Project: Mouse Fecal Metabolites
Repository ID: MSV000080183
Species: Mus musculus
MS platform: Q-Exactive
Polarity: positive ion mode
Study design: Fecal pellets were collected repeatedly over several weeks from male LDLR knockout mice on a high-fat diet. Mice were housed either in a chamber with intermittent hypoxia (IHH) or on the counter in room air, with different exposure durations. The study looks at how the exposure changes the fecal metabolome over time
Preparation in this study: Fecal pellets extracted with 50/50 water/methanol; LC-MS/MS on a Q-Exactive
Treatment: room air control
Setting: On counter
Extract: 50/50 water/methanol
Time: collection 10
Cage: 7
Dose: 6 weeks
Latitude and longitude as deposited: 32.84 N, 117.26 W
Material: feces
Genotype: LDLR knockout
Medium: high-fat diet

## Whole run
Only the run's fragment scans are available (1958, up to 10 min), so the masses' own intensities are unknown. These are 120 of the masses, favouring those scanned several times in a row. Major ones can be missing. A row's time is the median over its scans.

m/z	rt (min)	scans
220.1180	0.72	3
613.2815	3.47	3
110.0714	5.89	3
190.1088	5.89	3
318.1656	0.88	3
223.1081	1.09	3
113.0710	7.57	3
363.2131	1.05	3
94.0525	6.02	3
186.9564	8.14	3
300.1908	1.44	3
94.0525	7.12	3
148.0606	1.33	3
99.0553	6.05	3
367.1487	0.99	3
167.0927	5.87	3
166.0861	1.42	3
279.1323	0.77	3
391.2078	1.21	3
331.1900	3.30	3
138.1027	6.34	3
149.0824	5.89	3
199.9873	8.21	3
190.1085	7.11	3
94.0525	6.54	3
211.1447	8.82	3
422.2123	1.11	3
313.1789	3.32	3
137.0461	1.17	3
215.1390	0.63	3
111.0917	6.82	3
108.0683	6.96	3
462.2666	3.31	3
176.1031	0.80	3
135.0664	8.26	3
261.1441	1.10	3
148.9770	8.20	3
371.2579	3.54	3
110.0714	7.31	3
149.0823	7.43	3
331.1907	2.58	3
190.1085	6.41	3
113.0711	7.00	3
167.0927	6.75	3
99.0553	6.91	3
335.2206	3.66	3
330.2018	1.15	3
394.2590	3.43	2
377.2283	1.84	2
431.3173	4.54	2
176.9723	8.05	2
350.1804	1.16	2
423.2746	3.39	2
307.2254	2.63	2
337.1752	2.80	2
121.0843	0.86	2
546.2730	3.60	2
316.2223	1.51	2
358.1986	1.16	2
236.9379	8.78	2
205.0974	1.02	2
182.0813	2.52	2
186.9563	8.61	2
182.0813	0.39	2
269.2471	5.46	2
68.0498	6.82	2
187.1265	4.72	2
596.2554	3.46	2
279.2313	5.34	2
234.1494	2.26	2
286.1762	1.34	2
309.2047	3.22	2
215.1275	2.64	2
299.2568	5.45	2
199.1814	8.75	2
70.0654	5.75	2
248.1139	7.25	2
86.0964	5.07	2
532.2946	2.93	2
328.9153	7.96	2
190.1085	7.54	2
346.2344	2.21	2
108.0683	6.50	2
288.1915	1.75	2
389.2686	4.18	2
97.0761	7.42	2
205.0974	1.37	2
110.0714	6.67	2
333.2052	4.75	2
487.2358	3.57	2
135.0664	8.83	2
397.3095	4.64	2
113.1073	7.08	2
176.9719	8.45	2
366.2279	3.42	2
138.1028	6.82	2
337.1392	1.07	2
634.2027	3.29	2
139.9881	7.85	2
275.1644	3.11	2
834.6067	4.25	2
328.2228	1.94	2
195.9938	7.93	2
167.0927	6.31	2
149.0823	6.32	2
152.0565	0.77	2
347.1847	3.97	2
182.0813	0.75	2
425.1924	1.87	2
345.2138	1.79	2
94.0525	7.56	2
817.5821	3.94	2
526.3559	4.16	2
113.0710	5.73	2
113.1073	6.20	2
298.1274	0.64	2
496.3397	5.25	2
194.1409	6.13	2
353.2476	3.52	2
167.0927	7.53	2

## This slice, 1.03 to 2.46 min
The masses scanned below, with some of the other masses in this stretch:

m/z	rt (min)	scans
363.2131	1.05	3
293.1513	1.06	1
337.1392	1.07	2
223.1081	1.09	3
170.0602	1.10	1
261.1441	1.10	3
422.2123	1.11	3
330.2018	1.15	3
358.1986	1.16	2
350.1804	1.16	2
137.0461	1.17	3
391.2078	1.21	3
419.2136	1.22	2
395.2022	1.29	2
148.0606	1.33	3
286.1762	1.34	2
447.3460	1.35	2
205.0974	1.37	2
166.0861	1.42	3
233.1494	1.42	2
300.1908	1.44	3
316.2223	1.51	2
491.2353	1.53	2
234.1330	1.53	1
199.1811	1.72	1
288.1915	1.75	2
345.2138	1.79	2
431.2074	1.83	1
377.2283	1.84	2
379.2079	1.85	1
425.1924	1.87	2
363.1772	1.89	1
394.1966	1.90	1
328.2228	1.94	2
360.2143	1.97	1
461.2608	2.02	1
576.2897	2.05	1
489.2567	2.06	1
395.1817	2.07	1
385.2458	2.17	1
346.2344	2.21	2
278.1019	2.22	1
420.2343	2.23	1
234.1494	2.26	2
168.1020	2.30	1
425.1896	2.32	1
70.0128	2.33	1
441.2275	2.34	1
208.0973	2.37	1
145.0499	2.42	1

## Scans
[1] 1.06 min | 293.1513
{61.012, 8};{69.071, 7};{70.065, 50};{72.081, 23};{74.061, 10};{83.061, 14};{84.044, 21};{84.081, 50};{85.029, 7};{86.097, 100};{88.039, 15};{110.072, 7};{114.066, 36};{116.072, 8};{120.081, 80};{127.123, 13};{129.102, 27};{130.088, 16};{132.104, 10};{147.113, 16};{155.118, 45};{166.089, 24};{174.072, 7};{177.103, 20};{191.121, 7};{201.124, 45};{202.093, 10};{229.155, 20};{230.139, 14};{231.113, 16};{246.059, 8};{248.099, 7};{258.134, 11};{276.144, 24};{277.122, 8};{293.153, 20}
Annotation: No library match. No confident formula. Small ions: 127.123 C7H15N2+, 120.081 C8H10N+, 88.039 C3H6NO2+, 86.097 C5H12N+, 85.029 C4H5O2+, 84.081 C5H10N+, 84.044 C4H6NO+, 83.061 C4H7N2+, 74.061 C3H8NO+, 72.081 C4H10N+, 70.065 C4H8N+, 69.071 C5H9+.

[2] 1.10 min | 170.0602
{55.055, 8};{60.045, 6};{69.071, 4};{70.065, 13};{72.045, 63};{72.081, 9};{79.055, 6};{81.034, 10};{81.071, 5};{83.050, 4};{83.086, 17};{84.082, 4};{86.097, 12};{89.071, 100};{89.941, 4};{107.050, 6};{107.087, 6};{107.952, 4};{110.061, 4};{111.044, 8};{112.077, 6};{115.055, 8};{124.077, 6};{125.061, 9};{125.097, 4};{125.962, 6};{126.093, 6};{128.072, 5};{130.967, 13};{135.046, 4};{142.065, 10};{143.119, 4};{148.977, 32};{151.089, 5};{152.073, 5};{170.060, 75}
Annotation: Ion formula probably C11H8NO+. May be an in-source fragment. Some main peaks are unassigned, so the spectrum may be mixed.

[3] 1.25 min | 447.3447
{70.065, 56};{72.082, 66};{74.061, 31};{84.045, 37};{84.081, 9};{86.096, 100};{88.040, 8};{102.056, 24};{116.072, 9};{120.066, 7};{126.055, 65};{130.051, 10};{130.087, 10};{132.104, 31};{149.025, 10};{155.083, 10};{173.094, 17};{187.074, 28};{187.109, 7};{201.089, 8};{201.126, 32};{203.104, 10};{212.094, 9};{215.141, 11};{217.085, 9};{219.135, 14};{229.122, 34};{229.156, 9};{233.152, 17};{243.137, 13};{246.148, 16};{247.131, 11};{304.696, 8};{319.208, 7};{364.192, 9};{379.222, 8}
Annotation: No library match. No confident formula. Small ions: 130.051 C5H8NO3+, 126.055 C6H8NO2+, 120.066 C4H10NO3+, 116.072 C5H10NO2+, 102.056 C4H8NO2+, 88.040 C3H6NO2+, 86.096 C5H12N+, 84.081 C5H10N+, 84.045 C4H6NO+, 74.061 C3H8NO+, 72.082 C4H10N+, 70.065 C4H8N+.

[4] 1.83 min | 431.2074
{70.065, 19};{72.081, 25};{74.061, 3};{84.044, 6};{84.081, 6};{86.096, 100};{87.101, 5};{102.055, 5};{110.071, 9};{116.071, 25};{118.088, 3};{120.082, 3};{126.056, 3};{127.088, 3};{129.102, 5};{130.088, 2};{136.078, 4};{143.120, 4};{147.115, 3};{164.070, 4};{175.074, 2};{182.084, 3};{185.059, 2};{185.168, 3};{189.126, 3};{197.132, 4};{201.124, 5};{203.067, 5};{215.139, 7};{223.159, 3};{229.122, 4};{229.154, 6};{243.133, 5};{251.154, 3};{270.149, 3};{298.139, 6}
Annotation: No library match. No confident formula. Small ions: 116.071 C5H10NO2+, 102.055 C4H8NO2+, 86.096 C5H12N+, 84.081 C5H10N+, 84.044 C4H6NO+, 72.081 C4H10N+, 70.065 C4H8N+.

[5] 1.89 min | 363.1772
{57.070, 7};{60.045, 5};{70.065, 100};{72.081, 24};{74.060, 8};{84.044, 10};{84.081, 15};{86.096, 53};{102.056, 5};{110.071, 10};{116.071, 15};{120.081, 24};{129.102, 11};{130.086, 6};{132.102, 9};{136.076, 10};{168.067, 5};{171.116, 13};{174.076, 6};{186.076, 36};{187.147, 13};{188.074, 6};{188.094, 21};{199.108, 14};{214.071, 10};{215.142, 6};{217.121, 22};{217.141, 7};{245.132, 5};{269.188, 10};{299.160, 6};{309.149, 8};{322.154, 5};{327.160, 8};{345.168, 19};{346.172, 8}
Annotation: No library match. Ranked ion formulas (unconfirmed): C15H27N2O8+, score 0.33. Mass differences fit H2O to 345.168, C6H8O6 to 187.147. Small ions: 120.081 C8H10N+, 116.071 C5H10NO2+, 86.096 C5H12N+, 84.081 C5H10N+, 84.044 C4H6NO+, 74.060 C3H8NO+, 72.081 C4H10N+, 70.065 C4H8N+, 60.045 C2H6NO+, 57.070 C4H9+.

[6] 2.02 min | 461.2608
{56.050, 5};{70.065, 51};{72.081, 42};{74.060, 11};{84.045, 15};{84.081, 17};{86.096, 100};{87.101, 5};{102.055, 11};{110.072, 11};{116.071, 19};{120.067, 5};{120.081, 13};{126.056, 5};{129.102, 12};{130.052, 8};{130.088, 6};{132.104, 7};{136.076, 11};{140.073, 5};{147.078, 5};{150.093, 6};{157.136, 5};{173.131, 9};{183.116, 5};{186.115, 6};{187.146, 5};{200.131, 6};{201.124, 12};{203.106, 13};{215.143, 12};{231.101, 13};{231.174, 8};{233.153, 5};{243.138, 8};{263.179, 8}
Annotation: C20H37N4O8+; most likely C20H36N4O8 as [M+H]+. No structure assigned.
Assigned peaks: 56.050: C3H6N+; 70.065: C4H8N+; 72.081: C4H10N+; 74.060: C3H8NO+; 84.045: C4H6NO+; 84.081: C5H10N+; 86.096: C5H12N+; 102.055: C4H8NO2+; 110.072: C5H8N3+; 116.071: C5H10NO2+; 120.081: C8H10N+; 129.102: C6H13N2O+; 136.076: C8H10NO+; 201.124: C9H17N2O3+; 203.106: C13H15O2+; 215.143: C15H19O+; 231.101: C14H15O3+; 231.174: C16H23O+; 233.153: C15H21O2+; 243.138: C16H19O2+

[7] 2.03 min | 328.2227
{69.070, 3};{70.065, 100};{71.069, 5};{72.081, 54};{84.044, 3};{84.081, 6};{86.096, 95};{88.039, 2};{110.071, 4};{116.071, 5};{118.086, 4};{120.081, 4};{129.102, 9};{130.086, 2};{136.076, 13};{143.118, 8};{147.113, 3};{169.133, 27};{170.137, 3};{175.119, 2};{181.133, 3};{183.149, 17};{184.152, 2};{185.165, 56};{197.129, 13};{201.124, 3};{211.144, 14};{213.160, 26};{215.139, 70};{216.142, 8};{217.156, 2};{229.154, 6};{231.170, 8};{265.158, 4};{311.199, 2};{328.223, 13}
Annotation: C16H30N3O4+; most likely C16H29N3O4 as [M+H]+. No structure assigned.
Ranked candidates for C16H29N3O4 [M+H]+: Ile-Val-Pro, CCC(C)C(N)C(=O)NC(C(=O)N1CCCC1C(=O)O)C(C)C, p=0.08; Leu-Val-Pro, CC(C)CC(N)C(=O)NC(C(=O)N1CCCC1C(=O)O)C(C)C, p=0.05; something else, p=0.87
Assigned peaks: 70.065: C4H8N+; 72.081: C4H10N+; 84.081: C5H10N+; 86.096: C5H12N+; 116.071: C5H10NO2+; 118.086: C5H12NO2+; 120.081: C8H10N+; 129.102: C6H13N2O+; 136.076: C8H10NO+; 143.118: C7H15N2O+; 169.133: C9H17N2O+; 183.149: C10H19N2O+; 185.165: C10H21N2O+; 197.129: C10H17N2O2+; 211.144: C11H19N2O2+; 213.160: C11H21N2O2+; 215.139: C10H19N2O3+; 229.154: C11H21N2O3+ (C5H9NO lost); 231.170: C11H23N2O3+ (C5H7NO lost); 328.223: precursor

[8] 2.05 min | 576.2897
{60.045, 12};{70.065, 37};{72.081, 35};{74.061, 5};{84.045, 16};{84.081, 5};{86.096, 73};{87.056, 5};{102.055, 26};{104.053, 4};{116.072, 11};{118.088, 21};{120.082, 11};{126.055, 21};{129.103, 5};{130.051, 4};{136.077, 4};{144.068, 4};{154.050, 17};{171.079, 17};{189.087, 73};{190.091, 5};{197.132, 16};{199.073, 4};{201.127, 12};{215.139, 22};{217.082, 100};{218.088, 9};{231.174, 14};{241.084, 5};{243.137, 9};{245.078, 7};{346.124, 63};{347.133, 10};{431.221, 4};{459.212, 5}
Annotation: C24H42N5O11+; most likely C24H41N5O11 as [M+H]+. No structure assigned.
Assigned peaks: 60.045: C2H6NO+; 70.065: C4H8N+; 72.081: C4H10N+; 74.061: C3H8NO+; 84.045: C4H6NO+; 84.081: C5H10N+; 86.096: C5H12N+; 87.056: C3H7N2O+; 102.055: C4H8NO2+; 126.055: C6H8NO2+; 130.051: C5H8NO3+; 154.050: C7H8NO3+; 171.079: C10H9N3+•; 189.087: C7H13N2O4+; 197.132: C15H17+; 201.127: C14H17O+; 215.139: C10H19N2O3+; 217.082: C8H13N2O5+; 218.088: C6H12N5O4+; 231.174: C16H23O+; 241.084: C10H13N2O5+; 243.137: C16H19O2+; 245.078: C9H13N2O6+; 346.124: C13H20N3O8+; 347.133: C15H23O9+

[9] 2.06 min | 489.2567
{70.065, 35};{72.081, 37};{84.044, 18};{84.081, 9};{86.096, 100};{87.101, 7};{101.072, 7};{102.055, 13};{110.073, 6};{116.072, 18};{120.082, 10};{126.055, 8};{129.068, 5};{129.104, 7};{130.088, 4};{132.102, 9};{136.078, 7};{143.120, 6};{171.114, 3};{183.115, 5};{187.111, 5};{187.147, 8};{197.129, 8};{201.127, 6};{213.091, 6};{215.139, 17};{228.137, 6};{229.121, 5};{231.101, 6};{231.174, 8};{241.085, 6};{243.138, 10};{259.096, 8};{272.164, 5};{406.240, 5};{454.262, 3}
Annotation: C21H37N4O9+; most likely C21H36N4O9 as [M+H]+. No structure assigned.
Assigned peaks: 70.065: C4H8N+; 72.081: C4H10N+; 84.044: C4H6NO+; 84.081: C5H10N+; 86.096: C5H12N+; 101.072: C4H9N2O+; 102.055: C4H8NO2+; 126.055: C6H8NO2+; 132.102: C6H14NO2+; 197.129: C10H17N2O2+; 201.127: C14H17O+; 213.091: C14H13O2+; 215.139: C10H19N2O3+; 228.137: C15H18NO+; 231.101: C14H15O3+; 231.174: C16H23O+; 241.085: C15H13O3+; 243.138: C16H19O2+

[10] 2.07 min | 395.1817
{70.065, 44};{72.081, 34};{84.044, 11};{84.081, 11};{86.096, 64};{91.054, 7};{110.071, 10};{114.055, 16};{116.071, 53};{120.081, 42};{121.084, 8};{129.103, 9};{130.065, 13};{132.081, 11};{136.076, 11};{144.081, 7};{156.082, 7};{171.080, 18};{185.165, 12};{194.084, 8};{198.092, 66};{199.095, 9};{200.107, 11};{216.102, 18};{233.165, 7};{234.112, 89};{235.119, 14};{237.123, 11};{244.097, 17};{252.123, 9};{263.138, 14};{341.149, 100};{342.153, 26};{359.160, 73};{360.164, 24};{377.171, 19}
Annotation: The ion is C19H27N2O7+. Class: Carboxylic acids and derivatives.
Assigned peaks: 70.065: C4H8N+; 72.081: C4H10N+; 84.044: C4H6NO+; 84.081: C5H10N+; 86.096: C5H12N+; 91.054: C7H7+; 114.055: C5H8NO2+; 116.071: C5H10NO2+; 120.081: C8H10N+; 129.103: C6H13N2O+; 130.065: C9H8N+; 132.081: C9H10N+; 136.076: C8H10NO+; 144.081: C10H10N+; 171.080: C12H11O+; 185.165: C10H21N2O+; 198.092: C13H12NO+; 200.107: C13H14NO+; 216.102: C13H14NO2+; 233.165: C14H21N2O+; 234.112: C13H16NO3+; 235.119: C13H17NO3+•; 237.123: C12H17N2O3+; 244.097: C14H14NO3+; 252.123: C13H18NO4+; 263.138: C14H19N2O3+; 341.149: C19H21N2O4+ (3 H2O lost); 359.160: C19H23N2O5+ (2 H2O lost); 377.171: C19H25N2O6+ (H2O lost)

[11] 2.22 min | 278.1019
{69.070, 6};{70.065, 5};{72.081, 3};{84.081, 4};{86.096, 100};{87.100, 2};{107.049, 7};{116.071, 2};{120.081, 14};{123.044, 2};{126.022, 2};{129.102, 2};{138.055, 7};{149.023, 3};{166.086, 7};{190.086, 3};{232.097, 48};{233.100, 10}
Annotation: The ion is C14H16NO5+.

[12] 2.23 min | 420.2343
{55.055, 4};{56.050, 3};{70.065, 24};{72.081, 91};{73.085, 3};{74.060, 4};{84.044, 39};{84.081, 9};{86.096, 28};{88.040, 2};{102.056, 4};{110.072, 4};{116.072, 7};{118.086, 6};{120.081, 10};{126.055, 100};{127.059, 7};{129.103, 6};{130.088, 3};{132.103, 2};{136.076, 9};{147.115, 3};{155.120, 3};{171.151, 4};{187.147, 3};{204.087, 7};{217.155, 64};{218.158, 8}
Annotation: Ion formula probably C18H34N3O8+.
Assigned peaks: 55.055: C4H7+; 70.065: C4H8N+; 72.081: C4H10N+; 74.060: C3H8NO+; 84.044: C4H6NO+; 84.081: C5H10N+; 86.096: C5H12N+; 118.086: C5H12NO2+; 120.081: C8H10N+; 126.055: C6H8NO2+; 129.103: C6H13N2O+; 136.076: C8H10NO+; 204.087: C8H14NO5+; 217.155: C10H21N2O3+

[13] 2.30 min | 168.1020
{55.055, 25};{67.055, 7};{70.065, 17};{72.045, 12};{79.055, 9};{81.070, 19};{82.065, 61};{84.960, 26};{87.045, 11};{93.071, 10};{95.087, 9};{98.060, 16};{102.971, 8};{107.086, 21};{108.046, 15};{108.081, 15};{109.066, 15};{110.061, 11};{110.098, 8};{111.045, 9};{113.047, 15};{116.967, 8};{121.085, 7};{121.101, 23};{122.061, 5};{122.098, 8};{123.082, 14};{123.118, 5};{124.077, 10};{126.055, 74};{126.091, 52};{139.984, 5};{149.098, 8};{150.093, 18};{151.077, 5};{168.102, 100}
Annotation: The ion is C9H14NO2+.
Assigned peaks: 55.055: C4H7+; 67.055: C5H7+; 70.065: C4H8N+ (C5H6O2 lost); 72.045: C3H6NO+ (C6H8O lost); 79.055: C6H7+ (C3H7NO2 lost); 81.070: C6H9+ (C3H5NO2 lost); 82.065: C5H8N+ (C4H6O2 lost); 87.045: C4H7O2+ (C5H7N lost); 93.071: C7H9+ (C2H5NO2 lost); 95.087: C7H11+ (C2H3NO2 lost); 98.060: C5H8NO+ (C4H6O lost); 107.086: C8H11+ (CH3NO2 lost); 108.081: C7H10N+ (C2H4O2 lost); 122.061: C7H8NO+ (C2H6O lost); 126.055: C6H8NO2+ (C3H6 lost); 126.091: C7H12NO+ (C2H2O lost); 168.102: precursor

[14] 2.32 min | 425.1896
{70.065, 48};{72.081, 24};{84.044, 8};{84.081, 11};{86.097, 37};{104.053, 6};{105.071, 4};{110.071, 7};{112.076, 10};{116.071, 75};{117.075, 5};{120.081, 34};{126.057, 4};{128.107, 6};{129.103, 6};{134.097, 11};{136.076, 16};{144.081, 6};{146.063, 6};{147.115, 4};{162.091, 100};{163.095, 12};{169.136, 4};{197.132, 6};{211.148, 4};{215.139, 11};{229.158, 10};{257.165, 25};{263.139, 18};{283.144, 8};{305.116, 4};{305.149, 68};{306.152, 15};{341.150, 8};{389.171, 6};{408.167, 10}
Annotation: C20H29N2O8+; most likely C20H28N2O8 as [M+H]+. No structure assigned.
Assigned peaks: 70.065: C4H8N+; 72.081: C4H10N+; 84.044: C4H6NO+; 84.081: C5H10N+; 86.097: C5H12N+; 112.076: C6H10NO+; 116.071: C5H10NO2+; 120.081: C8H10N+; 128.107: C7H14NO+; 129.103: C6H13N2O+; 134.097: C9H12N+; 136.076: C8H10NO+; 144.081: C10H10N+; 162.091: C10H12NO+; 197.132: C15H17+; 215.139: C10H19N2O3+; 229.158: C16H21O+; 257.165: C16H21N2O+; 263.139: C14H19N2O3+; 283.144: C17H19N2O2+; 305.149: C16H21N2O4+; 341.150: C19H21N2O4+; 389.171: C20H25N2O6+ (2 H2O lost); 408.167: C20H26NO8+ (NH3 lost)

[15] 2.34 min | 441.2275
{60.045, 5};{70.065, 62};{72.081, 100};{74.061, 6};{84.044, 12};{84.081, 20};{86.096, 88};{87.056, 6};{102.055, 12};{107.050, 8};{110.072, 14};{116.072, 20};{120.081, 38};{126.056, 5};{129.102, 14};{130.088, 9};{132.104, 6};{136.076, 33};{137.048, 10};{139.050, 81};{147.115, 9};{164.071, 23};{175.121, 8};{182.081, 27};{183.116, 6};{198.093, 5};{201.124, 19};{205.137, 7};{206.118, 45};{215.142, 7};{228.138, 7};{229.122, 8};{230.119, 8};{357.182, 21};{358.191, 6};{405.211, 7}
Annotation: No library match. No confident formula. Small ions: 136.076 C8H10NO+, 126.056 C6H8NO2+, 120.081 C8H10N+, 102.055 C4H8NO2+, 87.056 C3H7N2O+, 86.096 C5H12N+, 84.081 C5H10N+, 84.044 C4H6NO+, 74.061 C3H8NO+, 72.081 C4H10N+, 70.065 C4H8N+, 60.045 C2H6NO+.

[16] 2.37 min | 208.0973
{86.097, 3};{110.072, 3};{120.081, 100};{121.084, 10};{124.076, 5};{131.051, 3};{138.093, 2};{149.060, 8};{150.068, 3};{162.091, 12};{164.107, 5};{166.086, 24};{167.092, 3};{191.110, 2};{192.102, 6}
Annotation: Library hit: N-acetylphenylalanine; C11H13NO3; [M+H]+; CC(=O)NC(Cc1ccccc1)C(=O)O.
Assigned peaks: 120.081: C8H10N+ phenylalanine immonium; 149.060: C9H9O2+ (piece *C(Cc1ccccc1)C(=O)O); 162.091: C10H12NO+ (CH2O2 lost); 166.086: C9H12NO2+ (C2H2O lost)

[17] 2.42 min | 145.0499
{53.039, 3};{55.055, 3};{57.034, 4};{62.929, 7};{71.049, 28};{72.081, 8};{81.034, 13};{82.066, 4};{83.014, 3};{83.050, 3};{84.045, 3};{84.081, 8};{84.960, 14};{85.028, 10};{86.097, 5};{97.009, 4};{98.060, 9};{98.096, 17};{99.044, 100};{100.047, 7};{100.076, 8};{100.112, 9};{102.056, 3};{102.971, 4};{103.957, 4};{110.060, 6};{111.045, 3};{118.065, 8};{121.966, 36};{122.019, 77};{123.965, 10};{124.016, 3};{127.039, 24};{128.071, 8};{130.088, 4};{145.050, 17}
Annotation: The ion is C6H9O4+.
Assigned peaks: 57.034: C3H5O+ (C3H4O3 lost); 71.049: C4H7O+ (C2H2O3 lost); 81.034: C5H5O+ (CH2O2 + H2O lost); 85.028: C4H5O2+ (C2H4O2 lost); 99.044: C5H7O2+ (CH2O2 lost); 127.039: C6H7O3+ (H2O lost); 145.050: precursor

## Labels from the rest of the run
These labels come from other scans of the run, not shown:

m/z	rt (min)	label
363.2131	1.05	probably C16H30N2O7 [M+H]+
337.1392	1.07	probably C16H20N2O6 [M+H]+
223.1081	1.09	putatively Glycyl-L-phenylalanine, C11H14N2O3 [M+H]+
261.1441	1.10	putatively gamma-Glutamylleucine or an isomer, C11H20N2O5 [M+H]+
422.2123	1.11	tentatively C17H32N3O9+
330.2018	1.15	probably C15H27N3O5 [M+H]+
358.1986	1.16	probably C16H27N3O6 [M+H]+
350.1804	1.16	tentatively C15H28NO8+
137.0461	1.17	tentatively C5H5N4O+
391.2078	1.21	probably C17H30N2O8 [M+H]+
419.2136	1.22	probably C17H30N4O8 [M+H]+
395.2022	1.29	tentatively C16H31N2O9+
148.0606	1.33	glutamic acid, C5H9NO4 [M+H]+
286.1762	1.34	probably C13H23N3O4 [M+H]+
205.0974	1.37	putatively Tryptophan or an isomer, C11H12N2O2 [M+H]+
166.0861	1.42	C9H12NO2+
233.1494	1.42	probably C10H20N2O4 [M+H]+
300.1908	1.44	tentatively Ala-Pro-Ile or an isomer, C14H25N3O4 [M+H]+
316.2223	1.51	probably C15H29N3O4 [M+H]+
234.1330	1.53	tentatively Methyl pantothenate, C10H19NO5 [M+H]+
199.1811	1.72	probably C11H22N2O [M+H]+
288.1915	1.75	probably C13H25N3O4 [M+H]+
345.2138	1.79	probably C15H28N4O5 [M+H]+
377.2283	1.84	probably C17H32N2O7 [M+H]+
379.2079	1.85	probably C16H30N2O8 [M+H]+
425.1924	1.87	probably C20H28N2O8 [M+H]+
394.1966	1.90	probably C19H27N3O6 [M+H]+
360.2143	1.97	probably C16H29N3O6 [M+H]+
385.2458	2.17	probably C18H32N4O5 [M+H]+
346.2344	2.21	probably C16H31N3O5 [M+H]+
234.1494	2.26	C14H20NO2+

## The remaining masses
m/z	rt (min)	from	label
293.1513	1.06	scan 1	unassigned
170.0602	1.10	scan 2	tentatively C11H8NO+ (the spectrum may be mixed)
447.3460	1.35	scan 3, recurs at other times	unassigned (perhaps background, or a peak's tail)
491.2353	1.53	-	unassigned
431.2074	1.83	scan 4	unassigned
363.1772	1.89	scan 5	unassigned
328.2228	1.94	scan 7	probably C16H29N3O4 [M+H]+
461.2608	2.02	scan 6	probably C20H36N4O8 [M+H]+
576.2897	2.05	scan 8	probably C24H41N5O11 [M+H]+
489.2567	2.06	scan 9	probably C21H36N4O9 [M+H]+
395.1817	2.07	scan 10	C19H27N2O7+
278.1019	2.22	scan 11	probably C14H16NO5+
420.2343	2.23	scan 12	tentatively C18H34N3O8+
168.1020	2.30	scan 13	C9H14NO2+
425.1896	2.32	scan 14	probably C20H28N2O8 [M+H]+
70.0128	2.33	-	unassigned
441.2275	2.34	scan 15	unassigned
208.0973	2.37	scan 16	putatively N-acetylphenylalanine, C11H13NO3 [M+H]+
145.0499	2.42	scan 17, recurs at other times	C6H9O4+ (perhaps background, or a peak's tail)